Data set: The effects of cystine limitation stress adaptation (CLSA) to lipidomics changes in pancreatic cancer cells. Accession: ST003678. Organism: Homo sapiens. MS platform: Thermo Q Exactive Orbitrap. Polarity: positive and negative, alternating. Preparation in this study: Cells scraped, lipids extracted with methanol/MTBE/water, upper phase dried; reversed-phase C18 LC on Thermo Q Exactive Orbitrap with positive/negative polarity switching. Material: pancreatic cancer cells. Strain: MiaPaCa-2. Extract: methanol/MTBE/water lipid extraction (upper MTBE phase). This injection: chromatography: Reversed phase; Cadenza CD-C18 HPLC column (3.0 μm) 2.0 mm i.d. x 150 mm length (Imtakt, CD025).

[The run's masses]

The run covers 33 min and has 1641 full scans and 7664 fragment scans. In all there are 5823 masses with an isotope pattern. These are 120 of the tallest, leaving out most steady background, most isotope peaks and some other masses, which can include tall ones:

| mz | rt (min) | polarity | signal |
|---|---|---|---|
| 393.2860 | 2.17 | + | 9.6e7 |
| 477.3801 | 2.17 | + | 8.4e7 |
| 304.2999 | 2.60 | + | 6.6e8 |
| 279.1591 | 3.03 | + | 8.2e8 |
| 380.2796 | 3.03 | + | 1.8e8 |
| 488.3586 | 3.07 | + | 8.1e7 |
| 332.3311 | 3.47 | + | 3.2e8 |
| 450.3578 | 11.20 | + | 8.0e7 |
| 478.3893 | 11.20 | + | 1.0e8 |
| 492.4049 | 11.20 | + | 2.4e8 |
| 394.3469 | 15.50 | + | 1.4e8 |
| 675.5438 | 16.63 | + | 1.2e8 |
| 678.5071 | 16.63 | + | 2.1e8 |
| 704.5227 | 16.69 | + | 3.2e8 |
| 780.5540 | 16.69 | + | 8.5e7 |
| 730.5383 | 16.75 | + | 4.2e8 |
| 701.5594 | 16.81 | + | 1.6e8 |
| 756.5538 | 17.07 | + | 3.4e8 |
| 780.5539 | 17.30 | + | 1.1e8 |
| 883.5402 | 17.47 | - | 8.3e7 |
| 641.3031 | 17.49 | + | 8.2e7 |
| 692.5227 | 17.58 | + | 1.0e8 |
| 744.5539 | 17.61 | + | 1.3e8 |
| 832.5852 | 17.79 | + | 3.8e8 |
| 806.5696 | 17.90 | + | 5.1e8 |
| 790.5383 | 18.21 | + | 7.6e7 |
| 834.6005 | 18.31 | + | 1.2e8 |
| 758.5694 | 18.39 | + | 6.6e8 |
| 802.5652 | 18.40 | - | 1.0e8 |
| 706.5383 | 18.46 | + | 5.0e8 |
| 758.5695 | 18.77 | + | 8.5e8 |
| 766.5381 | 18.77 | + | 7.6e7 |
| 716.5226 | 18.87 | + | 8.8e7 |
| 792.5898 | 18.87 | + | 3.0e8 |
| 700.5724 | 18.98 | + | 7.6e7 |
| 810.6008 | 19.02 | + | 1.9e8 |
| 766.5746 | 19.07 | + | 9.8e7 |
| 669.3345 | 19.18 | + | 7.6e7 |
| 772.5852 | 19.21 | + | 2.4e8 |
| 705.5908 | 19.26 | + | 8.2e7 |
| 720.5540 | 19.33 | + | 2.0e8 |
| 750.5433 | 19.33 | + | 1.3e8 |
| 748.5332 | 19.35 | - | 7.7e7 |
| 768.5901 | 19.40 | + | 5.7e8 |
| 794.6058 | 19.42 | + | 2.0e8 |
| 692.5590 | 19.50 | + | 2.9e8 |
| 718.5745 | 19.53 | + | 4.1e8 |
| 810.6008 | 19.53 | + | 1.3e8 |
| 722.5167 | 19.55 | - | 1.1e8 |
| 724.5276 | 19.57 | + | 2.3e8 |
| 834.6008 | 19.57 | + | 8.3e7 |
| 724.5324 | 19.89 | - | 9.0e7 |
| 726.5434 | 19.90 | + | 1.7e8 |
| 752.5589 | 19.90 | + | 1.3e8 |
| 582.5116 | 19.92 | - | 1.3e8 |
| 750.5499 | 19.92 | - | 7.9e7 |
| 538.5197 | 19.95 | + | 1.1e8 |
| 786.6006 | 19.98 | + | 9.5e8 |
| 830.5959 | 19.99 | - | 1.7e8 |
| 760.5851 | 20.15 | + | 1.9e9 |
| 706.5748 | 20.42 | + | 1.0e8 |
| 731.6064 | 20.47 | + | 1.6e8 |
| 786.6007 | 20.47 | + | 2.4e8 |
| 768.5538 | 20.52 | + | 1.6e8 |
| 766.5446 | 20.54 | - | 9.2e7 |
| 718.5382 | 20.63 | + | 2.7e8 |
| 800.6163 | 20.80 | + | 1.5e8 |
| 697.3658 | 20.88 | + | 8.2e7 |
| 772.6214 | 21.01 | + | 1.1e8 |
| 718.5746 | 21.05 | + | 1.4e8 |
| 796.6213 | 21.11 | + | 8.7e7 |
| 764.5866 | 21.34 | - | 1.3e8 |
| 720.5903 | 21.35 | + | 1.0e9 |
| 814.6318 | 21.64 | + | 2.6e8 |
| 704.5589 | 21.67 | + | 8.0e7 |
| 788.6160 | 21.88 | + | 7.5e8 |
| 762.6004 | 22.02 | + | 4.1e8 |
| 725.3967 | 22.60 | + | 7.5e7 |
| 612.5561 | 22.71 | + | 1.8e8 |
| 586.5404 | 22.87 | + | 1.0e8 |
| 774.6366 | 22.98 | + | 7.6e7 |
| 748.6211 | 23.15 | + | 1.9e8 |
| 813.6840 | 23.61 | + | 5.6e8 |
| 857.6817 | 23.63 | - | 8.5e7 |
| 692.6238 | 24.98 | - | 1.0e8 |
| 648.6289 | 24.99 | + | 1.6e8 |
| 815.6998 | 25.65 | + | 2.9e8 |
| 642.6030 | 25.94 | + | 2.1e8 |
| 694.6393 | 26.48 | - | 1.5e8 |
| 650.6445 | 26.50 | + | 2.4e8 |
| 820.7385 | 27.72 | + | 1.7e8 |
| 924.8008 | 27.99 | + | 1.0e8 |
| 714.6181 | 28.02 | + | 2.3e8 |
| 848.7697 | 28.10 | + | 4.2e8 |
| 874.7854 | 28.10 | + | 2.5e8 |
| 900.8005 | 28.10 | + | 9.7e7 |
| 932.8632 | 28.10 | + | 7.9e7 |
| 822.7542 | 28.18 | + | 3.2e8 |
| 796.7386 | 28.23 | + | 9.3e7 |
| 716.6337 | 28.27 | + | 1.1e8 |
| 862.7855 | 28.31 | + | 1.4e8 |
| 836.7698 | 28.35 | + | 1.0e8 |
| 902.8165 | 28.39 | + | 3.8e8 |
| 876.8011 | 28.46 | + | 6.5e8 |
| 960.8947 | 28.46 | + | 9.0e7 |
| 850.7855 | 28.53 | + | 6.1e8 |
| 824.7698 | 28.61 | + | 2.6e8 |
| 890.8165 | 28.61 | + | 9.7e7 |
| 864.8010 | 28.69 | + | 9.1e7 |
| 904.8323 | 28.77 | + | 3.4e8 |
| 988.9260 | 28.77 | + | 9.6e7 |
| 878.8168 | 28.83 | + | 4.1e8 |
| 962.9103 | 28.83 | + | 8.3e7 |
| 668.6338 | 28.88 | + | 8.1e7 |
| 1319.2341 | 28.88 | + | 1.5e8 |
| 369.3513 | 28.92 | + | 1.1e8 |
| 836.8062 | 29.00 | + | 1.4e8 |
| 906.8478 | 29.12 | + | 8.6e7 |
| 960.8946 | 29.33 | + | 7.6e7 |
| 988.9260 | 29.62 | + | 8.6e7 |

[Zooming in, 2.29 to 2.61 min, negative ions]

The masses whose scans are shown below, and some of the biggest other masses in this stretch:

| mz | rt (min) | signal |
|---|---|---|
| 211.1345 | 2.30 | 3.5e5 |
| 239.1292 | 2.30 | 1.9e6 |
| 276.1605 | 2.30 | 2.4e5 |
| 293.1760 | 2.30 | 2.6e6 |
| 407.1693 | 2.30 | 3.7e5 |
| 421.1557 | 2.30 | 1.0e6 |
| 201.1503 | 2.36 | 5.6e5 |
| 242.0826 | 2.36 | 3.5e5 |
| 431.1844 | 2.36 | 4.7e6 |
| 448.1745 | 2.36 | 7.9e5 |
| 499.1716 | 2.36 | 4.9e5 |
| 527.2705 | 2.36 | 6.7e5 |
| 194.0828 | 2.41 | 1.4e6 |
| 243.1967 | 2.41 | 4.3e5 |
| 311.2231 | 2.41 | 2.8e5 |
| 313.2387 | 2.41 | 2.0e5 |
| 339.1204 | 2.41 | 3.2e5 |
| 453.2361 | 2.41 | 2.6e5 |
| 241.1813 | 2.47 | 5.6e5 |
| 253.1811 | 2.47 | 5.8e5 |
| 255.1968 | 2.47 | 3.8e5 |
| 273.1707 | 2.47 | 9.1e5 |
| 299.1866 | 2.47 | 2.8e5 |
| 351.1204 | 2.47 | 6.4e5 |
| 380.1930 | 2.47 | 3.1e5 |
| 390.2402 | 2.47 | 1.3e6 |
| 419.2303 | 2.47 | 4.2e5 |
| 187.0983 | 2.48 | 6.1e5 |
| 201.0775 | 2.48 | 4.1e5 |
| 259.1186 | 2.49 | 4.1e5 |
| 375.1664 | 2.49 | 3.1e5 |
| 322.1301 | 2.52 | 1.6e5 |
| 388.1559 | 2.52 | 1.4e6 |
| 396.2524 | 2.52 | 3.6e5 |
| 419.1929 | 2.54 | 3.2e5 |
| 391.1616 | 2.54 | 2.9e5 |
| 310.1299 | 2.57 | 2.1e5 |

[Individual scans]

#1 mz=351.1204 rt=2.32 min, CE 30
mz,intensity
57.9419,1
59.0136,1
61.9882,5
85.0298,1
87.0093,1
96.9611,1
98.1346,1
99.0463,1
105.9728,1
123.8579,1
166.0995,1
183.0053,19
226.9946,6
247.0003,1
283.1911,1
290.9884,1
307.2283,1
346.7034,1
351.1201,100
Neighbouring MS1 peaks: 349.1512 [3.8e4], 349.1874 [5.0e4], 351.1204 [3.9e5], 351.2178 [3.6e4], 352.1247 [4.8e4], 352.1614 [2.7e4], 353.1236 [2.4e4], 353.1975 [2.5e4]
Ranked ion formulas (unconfirmed): C16H19N2O7- 0.65. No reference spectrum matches.

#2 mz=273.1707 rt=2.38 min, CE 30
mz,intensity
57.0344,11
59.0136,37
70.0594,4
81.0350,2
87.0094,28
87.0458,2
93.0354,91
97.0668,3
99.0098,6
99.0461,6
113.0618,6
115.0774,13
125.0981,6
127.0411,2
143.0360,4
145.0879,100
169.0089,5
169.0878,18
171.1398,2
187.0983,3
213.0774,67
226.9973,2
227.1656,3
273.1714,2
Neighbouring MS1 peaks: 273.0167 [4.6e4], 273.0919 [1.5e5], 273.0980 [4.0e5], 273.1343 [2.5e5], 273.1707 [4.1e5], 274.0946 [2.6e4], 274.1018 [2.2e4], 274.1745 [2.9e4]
Composition C14H25O5-; not identified further.
Peaks:
- 273.1714 C14H25O5- precursor
- 169.0878 C9H13O3-
- 145.0879 C7H13O3-
- 125.0981 C8H13O-
- 115.0774 C6H11O2-
- 113.0618 C6H9O2-
- 99.0461 C5H7O2-
- 99.0098 C4H3O3-
- 93.0354 C6H5O-
- 87.0094 C3H3O3-
- 59.0136 C2H3O2-
- 57.0344 C3H5O-

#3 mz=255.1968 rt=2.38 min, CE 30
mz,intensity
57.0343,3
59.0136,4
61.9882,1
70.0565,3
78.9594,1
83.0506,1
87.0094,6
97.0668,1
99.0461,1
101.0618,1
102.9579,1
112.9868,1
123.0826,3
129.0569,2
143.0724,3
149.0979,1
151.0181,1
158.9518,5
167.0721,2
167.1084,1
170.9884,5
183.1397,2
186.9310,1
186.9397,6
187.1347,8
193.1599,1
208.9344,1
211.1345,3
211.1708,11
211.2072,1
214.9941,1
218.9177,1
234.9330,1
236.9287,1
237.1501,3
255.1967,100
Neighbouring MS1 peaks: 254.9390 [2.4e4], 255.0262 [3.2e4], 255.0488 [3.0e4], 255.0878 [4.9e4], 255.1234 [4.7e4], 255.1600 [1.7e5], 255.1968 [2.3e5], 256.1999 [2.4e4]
Neutral losses: C5H8 to 187.1347. Ranked ion formulas (unconfirmed): C15H27O3- 0.68. Assuming C15H27O3-: assigned product ions: 211.2072 C14H27O-, 211.1708 C13H23O2-, 211.1345 C12H19O3-, 193.1599 C13H21O-, 187.1347 C10H19O3-, 183.1397 C11H19O2-, 167.1084 C10H15O2-, 143.0724 C7H11O3-, 123.0826 C8H11O-, 101.0618 C5H9O2-, 99.0461 C5H7O2-, 97.0668 C6H9O-, 87.0094 C3H3O3-, 83.0506 C5H7O-, 59.0136 C2H3O2-, 57.0343 C3H5O-. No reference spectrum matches. The spectrum may be mixed.

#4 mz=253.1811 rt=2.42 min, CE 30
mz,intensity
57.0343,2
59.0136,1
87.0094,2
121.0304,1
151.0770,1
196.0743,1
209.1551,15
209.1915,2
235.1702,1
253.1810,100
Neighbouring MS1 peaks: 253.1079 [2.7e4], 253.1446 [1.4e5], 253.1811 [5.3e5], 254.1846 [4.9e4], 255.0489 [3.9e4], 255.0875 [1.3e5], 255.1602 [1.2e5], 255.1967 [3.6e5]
Composition C15H25O3-; not identified further.
Peaks:
- 253.1810 C15H25O3- precursor
- 235.1702 C15H23O2- loss of H2O
- 209.1915 C14H25O- loss of CO2
- 209.1551 C13H21O2- loss of C2H4O
- 151.0770 C9H11O2-
- 121.0304 C7H5O2-
- 87.0094 C3H3O3-
- 57.0343 C3H5O-

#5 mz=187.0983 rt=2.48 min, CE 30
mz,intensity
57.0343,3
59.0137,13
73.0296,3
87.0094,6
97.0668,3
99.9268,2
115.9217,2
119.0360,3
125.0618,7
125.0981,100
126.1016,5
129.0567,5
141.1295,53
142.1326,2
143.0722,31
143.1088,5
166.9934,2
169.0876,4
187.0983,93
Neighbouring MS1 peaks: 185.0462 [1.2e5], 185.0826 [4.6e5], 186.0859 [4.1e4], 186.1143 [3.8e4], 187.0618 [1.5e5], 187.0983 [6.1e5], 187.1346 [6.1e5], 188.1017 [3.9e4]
Ion C9H15O4-, likely [M-H]- of C9H16O4; structure open. A better scan would help confirm this. The spectrum may be mixed.
Ranked candidates for C9H16O4 [M-H]-:
- Azelaic acid, O=C(O)CCCCCCCC(=O)O (0.27)
- Aspinonene, CC(O)C=CC(O)(CO)C1OC1C (0.03)
- something else (0.70)
Peaks:
- 187.0983 C9H15O4- precursor
- 143.1088 C8H15O2- loss of CO2
- 143.0722 C7H11O3- loss of C2H4O
- 129.0567 C6H9O3- loss of C3H6O
- 125.0981 C8H13O- loss of CH2O3
- 125.0618 C7H9O2- loss of C2H6O2
- 87.0094 C3H3O3-
- 59.0137 C2H3O2-

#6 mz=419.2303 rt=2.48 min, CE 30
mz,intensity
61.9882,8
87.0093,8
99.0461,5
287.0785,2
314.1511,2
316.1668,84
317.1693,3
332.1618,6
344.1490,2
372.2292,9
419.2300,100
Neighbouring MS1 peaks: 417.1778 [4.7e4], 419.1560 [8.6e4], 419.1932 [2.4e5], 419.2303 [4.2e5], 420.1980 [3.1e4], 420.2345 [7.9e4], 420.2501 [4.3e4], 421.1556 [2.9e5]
Small ions: 87.0093 C3H3O3-. Ranked ion formulas (unconfirmed): C21H31N4O5- 0.32. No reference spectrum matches.

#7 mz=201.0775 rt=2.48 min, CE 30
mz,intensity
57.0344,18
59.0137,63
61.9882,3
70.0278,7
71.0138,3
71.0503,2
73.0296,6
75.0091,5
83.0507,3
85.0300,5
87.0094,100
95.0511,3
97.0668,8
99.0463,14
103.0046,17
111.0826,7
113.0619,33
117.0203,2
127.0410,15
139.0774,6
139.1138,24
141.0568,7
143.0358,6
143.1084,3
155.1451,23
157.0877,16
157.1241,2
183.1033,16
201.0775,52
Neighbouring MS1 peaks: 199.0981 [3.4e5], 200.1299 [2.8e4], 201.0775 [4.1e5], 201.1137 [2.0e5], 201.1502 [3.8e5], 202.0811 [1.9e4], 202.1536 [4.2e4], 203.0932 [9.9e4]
Best ion formula, uncertain: C9H13O5-. The spectrum may be mixed.
Peaks:
- 201.0775 C9H13O5- precursor
- 157.0877 C8H13O3- loss of CO2
- 143.0358 C6H7O4- loss of C3H6O
- 141.0568 C7H9O3- loss of C2H4O2
- 139.0774 C8H11O2- loss of CH2O3
- 127.0410 C6H7O3- loss of C3H6O2
- 113.0619 C6H9O2- loss of C3H4O3
- 111.0826 C7H11O- loss of C2H2O4
- 103.0046 C3H3O4- loss of C6H10O
- 97.0668 C6H9O-
- 87.0094 C3H3O3-
- 85.0300 C4H5O2-
- 75.0091 C2H3O3-
- 73.0296 C3H5O2-
- 59.0137 C2H3O2-
- 57.0344 C3H5O-

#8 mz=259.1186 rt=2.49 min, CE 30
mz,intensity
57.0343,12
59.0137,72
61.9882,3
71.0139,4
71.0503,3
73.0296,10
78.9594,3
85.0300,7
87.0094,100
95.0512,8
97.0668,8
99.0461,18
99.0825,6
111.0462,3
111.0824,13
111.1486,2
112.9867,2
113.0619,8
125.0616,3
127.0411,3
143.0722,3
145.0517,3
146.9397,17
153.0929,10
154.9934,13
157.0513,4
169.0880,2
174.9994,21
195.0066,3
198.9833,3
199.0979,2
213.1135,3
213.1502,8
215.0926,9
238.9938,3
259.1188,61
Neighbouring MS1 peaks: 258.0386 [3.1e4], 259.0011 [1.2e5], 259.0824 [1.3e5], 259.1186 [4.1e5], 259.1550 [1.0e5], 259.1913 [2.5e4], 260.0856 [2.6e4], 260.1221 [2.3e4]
Best ion formula, uncertain: C12H19O6-.
Peaks:
- 259.1188 C12H19O6- precursor
- 215.0926 C10H15O5- loss of C2H4O
- 153.0929 C9H13O2-
- 113.0619 C6H9O2-
- 111.0824 C7H11O-
- 99.0825 C6H11O-
- 99.0461 C5H7O2-
- 97.0668 C6H9O-
- 95.0512 C6H7O-
- 87.0094 C3H3O3-
- 85.0300 C4H5O2-
- 73.0296 C3H5O2-
- 59.0137 C2H3O2-
- 57.0343 C3H5O-

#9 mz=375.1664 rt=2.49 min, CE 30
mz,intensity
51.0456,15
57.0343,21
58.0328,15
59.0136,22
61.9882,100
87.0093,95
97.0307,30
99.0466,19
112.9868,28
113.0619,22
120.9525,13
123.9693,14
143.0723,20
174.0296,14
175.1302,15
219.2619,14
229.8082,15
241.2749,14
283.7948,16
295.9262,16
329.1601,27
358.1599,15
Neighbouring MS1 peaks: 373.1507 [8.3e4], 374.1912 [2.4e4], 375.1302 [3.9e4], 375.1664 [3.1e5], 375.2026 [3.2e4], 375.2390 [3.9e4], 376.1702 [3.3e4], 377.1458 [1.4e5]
Best ion formula, uncertain: C17H27O9-. This spectrum alone may not be enough to confirm it.

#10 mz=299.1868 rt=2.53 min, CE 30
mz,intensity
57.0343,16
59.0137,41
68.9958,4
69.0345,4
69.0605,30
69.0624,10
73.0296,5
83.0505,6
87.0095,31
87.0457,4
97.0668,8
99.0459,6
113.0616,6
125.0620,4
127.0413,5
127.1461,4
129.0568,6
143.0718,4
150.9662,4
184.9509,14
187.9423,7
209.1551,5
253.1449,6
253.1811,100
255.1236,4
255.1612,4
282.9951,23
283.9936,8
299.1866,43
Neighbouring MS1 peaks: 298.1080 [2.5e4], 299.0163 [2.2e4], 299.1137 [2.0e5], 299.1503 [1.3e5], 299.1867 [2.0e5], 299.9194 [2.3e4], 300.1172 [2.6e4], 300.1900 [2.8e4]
Composition C16H27O5-; not identified further.
Peaks:
- 299.1866 C16H27O5- precursor
- 255.1612 C14H23O4- loss of C2H4O
- 255.1236 C13H19O5- loss of C3H8
- 253.1811 C15H25O3- loss of CH2O2
- 253.1449 C14H21O4- loss of C2H6O
- 209.1551 C13H21O2- loss of C3H6O3
- 143.0718 C7H11O3-
- 129.0568 C6H9O3-
- 113.0616 C6H9O2-
- 99.0459 C5H7O2-
- 97.0668 C6H9O-
- 87.0095 C3H3O3-
- 83.0505 C5H7O-
- 73.0296 C3H5O2-
- 69.0345 C4H5O-
- 59.0137 C2H3O2-
- 57.0343 C3H5O-

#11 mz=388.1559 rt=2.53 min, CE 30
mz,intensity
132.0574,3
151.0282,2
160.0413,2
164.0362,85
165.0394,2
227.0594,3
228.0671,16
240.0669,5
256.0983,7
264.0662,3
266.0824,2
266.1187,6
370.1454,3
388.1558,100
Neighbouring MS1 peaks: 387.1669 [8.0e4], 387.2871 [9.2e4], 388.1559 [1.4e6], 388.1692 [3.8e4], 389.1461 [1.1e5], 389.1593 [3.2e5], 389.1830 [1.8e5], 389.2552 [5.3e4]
Ion C24H22NO4-, likely [M-H]- of C24H23NO4; structure open.
Peaks:
- 388.1558 C24H22NO4- precursor
- 266.1187 C17H16NO2-
- 256.0983 C15H14NO3-
- 240.0669 C14H10NO3-
- 228.0671 C13H10NO3-
- 164.0362 C8H6NO3-

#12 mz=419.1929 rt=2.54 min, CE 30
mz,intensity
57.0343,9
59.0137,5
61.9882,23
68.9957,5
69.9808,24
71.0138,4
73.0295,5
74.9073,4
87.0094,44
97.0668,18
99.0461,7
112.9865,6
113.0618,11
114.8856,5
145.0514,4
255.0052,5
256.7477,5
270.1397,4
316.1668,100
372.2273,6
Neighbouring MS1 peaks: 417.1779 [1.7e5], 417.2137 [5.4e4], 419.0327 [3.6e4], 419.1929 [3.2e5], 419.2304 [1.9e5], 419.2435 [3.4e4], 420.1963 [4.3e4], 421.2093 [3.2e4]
Best ion formula, uncertain: C19H31O10-. This spectrum alone may not be enough to confirm it.

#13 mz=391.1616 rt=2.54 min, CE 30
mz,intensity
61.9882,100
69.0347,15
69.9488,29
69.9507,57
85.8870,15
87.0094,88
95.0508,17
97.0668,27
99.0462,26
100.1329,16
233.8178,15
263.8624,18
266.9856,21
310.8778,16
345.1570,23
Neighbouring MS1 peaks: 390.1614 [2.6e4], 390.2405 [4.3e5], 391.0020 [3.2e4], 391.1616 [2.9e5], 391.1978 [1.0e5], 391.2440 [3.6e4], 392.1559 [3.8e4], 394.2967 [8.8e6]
Neutral losses: CH2O2 to 345.1570. Small ions: 95.0508 C6H7O-, 87.0094 C3H3O3-, 69.0347 C4H5O-. No formula scored well. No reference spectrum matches.

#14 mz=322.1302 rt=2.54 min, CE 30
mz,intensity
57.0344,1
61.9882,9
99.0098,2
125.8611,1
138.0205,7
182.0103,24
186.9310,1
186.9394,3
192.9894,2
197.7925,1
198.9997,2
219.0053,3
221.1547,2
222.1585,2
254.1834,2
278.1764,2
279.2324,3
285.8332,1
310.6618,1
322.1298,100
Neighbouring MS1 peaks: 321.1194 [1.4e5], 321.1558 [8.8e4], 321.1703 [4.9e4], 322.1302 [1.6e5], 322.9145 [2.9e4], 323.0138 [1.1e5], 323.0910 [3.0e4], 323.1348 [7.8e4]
Small ions: 57.0344 C3H5O-. No formula scored well. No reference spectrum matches.

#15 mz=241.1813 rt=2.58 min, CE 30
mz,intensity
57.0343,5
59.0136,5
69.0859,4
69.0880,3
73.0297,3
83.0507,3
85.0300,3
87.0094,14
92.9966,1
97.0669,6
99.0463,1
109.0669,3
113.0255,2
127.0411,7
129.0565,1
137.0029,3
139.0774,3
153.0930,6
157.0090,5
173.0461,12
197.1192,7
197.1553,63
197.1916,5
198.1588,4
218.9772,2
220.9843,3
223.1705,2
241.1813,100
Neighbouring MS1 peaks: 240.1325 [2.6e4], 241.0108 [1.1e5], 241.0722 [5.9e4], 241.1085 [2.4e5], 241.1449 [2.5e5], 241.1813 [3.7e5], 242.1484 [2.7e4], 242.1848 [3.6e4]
Best ion formula, uncertain: C14H25O3-. The spectrum may be mixed.
Peaks:
- 241.1813 C14H25O3- precursor
- 197.1916 C13H25O- loss of CO2
- 197.1553 C12H21O2- loss of C2H4O
- 197.1192 C11H17O3- loss of C3H8
- 153.0930 C9H13O2- loss of C5H12O
- 139.0774 C8H11O2-
- 127.0411 C6H7O3-
- 109.0669 C7H9O-
- 97.0669 C6H9O-
- 87.0094 C3H3O3-
- 85.0300 C4H5O2-
- 83.0507 C5H7O-
- 73.0297 C3H5O2-
- 59.0136 C2H3O2-
- 57.0343 C3H5O-

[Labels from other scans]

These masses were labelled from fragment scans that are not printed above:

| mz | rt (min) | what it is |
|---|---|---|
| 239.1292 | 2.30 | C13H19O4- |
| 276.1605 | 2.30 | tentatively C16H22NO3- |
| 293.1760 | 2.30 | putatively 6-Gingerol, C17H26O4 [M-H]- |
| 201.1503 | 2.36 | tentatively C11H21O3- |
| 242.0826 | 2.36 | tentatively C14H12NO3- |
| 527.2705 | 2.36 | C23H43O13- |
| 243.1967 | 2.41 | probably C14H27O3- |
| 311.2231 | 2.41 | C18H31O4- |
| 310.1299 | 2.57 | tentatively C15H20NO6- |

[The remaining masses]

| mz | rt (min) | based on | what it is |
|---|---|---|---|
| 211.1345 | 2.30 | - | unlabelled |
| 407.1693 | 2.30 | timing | probably [M+CF3COO]- of the molecule that gives 293.1760 (putatively 6-Gingerol) |
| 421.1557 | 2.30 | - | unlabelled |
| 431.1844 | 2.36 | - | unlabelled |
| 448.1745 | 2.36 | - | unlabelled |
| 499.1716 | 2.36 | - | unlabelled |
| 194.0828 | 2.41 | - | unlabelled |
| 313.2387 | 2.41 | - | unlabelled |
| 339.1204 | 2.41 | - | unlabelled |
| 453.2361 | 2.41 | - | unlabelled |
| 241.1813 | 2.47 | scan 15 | tentatively C14H25O3- (the spectrum may be mixed) |
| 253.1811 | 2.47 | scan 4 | C15H25O3- |
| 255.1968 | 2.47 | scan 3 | unlabelled |
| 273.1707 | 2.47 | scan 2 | C14H25O5- |
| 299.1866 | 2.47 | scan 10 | C16H27O5- |
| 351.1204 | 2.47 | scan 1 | unlabelled |
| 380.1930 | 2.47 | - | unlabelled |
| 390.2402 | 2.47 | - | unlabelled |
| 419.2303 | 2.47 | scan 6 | unlabelled |
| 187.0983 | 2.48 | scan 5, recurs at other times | probably C9H16O4 [M-H]- (the spectrum may be mixed) (perhaps background, or a peak's tail) |
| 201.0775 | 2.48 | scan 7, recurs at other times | tentatively C9H13O5- (the spectrum may be mixed) (perhaps background, or a peak's tail) |
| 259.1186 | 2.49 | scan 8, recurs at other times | tentatively C12H19O6- (perhaps background, or a peak's tail) |
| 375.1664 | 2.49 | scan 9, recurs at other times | tentatively C17H27O9- (perhaps background, or a peak's tail) |
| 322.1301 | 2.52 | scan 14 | unlabelled |
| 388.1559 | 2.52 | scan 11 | probably C24H23NO4 [M-H]- |
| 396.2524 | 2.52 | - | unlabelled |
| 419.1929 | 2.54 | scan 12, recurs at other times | tentatively C19H31O10- (perhaps background, or a peak's tail) |
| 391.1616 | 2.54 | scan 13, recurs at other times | unlabelled (perhaps background, or a peak's tail) |

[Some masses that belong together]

- At 2.30 min, 2 masses probably come from one molecule, putatively 6-Gingerol (C17H26O4): 293.1760 [M-H]- and 407.1693 [M+CF3COO]-.